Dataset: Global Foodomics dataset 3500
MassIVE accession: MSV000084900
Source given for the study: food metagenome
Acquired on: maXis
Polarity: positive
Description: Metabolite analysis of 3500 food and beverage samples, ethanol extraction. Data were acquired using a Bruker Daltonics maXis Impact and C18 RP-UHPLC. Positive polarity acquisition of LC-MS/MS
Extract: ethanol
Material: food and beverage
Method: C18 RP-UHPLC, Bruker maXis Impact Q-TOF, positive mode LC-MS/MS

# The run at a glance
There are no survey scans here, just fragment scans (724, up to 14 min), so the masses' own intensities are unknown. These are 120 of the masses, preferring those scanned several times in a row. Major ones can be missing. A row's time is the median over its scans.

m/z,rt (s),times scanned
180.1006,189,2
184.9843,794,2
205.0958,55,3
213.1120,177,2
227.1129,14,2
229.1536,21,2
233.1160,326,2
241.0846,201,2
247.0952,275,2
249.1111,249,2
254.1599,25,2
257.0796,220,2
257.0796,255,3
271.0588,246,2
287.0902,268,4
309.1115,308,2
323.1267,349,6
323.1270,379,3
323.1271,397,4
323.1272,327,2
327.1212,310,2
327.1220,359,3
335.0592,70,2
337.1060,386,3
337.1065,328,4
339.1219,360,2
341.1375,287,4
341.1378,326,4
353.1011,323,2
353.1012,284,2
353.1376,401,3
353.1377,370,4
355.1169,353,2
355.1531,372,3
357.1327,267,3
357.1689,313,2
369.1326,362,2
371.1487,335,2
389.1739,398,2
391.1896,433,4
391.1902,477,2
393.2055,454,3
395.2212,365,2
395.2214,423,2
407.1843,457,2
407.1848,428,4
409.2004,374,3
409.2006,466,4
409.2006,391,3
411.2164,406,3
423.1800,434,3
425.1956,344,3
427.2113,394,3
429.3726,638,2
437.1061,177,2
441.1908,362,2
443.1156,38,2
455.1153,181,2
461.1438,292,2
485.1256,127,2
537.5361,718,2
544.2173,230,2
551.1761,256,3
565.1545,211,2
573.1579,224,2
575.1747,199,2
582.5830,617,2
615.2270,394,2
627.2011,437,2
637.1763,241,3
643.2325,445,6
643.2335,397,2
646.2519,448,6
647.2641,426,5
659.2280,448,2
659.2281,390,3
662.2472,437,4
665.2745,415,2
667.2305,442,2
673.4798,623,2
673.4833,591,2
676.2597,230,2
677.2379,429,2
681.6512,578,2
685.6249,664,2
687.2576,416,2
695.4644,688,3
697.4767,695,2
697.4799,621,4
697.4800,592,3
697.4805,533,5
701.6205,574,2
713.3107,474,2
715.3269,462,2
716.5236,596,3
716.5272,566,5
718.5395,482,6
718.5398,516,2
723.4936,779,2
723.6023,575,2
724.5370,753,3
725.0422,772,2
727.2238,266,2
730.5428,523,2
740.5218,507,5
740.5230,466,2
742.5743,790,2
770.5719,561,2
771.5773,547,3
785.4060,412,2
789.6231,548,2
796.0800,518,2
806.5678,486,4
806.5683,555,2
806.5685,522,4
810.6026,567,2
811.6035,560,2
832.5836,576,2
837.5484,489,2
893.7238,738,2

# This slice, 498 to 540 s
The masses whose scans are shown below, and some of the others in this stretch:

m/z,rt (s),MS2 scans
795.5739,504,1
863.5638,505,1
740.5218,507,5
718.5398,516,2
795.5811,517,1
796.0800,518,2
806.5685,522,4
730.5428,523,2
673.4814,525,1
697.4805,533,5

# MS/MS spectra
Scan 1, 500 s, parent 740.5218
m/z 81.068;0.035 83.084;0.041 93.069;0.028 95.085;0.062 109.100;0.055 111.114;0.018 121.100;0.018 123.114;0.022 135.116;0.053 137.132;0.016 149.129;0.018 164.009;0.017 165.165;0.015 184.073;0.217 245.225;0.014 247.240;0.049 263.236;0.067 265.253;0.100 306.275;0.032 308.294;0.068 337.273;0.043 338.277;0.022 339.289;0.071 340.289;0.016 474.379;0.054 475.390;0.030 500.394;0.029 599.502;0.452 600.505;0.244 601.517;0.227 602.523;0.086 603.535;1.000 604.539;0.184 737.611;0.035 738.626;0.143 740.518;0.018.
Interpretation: Best ion formula, uncertain: C41H75NO8P+. Estimated probability 0.90. Class: Glycerophospholipids. A better scan would help confirm this.

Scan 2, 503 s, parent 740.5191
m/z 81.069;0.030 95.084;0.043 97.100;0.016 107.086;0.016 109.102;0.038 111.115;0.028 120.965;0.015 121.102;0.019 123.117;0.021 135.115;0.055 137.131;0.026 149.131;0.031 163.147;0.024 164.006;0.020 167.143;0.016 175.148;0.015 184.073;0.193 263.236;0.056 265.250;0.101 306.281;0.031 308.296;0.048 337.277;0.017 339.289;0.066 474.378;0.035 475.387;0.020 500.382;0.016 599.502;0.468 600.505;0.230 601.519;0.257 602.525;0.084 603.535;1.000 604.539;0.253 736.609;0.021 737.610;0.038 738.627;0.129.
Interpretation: Best ion formula, uncertain: C41H75NO8P+. Estimated probability 0.84. Class: Glycerophospholipids.

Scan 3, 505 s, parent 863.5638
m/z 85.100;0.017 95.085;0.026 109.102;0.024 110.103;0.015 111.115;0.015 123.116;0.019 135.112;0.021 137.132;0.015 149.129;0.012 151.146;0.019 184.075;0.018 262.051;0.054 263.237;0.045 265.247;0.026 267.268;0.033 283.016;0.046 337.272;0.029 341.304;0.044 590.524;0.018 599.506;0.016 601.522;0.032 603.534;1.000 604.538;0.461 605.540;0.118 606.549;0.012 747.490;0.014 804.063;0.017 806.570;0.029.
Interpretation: Fragment formulas: 603.534 C39H71O4+, 341.304 C21H41O3+, 263.237 C18H31O+. C45H84O13P+; most likely C45H83O13P as [M+H]+. No structure assigned. Estimated probability 0.96. Class: Glycerophospholipids.

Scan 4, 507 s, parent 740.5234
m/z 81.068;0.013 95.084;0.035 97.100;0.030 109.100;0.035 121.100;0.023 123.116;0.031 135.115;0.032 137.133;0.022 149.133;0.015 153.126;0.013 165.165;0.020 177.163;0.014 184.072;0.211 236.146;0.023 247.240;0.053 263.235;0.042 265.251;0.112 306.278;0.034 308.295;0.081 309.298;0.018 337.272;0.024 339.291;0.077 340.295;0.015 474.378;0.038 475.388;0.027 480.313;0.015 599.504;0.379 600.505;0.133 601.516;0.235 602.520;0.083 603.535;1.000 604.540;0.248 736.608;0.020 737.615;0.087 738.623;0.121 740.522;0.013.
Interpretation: Best ion formula, uncertain: C41H75NO8P+.

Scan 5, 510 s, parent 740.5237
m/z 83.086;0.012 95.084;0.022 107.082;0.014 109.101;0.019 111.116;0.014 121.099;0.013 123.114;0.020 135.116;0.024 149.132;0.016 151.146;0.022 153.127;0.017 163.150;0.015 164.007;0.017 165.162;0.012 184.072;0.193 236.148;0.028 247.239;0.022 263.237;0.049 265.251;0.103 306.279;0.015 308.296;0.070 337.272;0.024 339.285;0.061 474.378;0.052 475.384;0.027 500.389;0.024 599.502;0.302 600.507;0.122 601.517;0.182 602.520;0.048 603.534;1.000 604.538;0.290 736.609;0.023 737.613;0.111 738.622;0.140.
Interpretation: Fragment formulas: 603.534 C39H71O4+, 599.502 C39H67O4+, 184.072 C5H15NO4P+. Best ion formula, uncertain: C41H75NO8P+. Estimated probability 0.84. Class: Glycerophospholipids.

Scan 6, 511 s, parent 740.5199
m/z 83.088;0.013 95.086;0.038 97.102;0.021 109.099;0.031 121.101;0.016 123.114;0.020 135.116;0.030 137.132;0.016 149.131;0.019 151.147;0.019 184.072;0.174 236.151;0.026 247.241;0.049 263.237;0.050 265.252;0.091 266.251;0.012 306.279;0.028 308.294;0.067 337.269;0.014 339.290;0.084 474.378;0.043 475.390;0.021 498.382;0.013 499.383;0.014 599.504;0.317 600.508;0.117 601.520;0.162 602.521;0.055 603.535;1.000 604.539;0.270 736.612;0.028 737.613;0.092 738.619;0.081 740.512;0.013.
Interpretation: The ion is C39H76NNaO8P+. This ion alone may not settle the call.

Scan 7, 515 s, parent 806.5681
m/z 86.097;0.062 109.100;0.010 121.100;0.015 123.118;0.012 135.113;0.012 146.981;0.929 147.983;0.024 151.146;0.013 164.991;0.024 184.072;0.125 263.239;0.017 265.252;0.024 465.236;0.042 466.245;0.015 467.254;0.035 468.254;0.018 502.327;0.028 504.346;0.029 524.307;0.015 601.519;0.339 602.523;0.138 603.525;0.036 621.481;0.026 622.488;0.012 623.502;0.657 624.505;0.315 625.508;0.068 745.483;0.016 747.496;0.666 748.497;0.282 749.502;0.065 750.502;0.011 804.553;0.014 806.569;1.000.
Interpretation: Assigned ions: 601.519 C39H69O4+, 146.981 C2H5NaO4P+. Best ion formula, uncertain: C44H82NNaO8P+. Estimated probability 0.74.

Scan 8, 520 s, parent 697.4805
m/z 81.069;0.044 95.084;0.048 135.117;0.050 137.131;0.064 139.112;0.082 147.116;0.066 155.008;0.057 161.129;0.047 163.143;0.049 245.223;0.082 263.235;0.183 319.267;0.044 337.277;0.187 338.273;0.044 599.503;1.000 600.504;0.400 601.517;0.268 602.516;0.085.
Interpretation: Fragments: 601.517 C39H69O4+, 599.503 C39H67O4+. A weak lead: PA 36:4, C39H69O8P, [M+H]+. Estimated probability 0.52.

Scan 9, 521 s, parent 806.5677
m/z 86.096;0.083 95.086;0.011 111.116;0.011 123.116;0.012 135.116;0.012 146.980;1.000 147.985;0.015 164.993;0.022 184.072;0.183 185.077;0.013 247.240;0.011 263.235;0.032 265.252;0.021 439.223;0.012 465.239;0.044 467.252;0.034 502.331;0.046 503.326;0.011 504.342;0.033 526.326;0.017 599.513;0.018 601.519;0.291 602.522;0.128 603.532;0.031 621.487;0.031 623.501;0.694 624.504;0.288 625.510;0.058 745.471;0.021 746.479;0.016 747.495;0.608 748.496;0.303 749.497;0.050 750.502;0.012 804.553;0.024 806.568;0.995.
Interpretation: Best ion formula, uncertain: C44H82NNaO8P+. Estimated probability 0.74. Class: Glycerophospholipids.

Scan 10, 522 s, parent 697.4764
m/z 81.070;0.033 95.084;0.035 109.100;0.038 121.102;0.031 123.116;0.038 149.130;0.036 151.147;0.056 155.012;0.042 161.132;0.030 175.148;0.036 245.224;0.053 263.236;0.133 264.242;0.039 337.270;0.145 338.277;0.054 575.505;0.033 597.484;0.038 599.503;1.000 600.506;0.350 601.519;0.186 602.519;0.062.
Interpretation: A weak lead: PA 36:4, C39H69O8P, [M+H]+. Estimated probability 0.52.

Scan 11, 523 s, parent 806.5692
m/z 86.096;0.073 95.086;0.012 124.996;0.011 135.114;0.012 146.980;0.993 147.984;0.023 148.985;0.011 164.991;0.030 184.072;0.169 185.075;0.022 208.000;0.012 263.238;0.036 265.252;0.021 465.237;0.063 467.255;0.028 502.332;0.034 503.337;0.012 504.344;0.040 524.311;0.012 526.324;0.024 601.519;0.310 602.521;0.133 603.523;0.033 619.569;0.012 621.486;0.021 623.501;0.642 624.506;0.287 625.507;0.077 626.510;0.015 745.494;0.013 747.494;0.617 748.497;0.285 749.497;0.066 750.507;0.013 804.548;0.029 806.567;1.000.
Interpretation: Best ion formula, uncertain: C44H82NNaO8P+. Estimated probability 0.74. Class: Glycerophospholipids.

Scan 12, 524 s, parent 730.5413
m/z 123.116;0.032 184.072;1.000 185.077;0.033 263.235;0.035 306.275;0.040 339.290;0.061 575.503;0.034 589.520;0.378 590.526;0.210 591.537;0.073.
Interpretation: The ion is C40H77NO8P+. Estimated probability 0.99.

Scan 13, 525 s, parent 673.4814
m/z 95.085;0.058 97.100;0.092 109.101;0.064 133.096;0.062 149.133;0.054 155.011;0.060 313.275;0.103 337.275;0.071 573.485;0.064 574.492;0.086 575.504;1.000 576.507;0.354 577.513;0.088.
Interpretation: C37H70O8P+; most likely C37H69O8P as [M+H]+. No structure assigned. Estimated probability 0.97.

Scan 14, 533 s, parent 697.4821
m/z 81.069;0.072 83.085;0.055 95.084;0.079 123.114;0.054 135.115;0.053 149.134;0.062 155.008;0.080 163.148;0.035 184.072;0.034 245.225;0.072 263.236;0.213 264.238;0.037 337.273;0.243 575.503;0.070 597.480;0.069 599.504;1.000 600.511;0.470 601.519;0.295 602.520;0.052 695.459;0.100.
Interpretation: A weak lead: PA 36:4, C39H69O8P, [M+H]+. Estimated probability 0.51.

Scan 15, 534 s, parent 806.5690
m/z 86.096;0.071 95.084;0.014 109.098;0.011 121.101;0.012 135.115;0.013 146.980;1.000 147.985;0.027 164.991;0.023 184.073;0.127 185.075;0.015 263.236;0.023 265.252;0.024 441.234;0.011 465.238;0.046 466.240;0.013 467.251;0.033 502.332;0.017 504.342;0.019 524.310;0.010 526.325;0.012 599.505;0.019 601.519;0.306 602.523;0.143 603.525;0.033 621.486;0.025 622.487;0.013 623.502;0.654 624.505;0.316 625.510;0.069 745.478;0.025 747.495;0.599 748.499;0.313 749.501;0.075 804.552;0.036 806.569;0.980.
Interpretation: Precursor loses C3H9N to 747.495. By mass alone: 86.096 C5H12N+.

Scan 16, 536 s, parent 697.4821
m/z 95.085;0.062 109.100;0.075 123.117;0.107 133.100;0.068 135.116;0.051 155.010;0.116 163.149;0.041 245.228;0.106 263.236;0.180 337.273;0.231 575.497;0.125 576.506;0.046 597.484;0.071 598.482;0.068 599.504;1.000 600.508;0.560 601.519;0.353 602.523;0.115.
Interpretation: A weak lead: PA 36:4, C39H69O8P, [M+H]+. Estimated probability 0.51.

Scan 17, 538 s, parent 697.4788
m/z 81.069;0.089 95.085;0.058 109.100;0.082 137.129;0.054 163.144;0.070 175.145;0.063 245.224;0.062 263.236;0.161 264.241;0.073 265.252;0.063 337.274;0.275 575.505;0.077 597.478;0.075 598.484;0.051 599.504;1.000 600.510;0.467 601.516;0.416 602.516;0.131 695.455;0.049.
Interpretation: The ion is C39H70O8P+.

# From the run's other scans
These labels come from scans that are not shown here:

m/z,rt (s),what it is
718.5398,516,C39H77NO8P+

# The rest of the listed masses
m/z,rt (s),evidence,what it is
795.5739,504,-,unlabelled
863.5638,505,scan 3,probably C45H83O13P [M+H]+
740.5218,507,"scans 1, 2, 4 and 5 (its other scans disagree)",tentatively C41H75NO8P+
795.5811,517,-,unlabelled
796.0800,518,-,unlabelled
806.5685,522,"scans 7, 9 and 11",tentatively C44H82NNaO8P+
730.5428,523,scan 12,C40H77NO8P+
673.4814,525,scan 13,probably C37H69O8P [M+H]+
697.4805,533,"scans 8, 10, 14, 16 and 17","tentatively PA 36:4, C39H69O8P [M+H]+"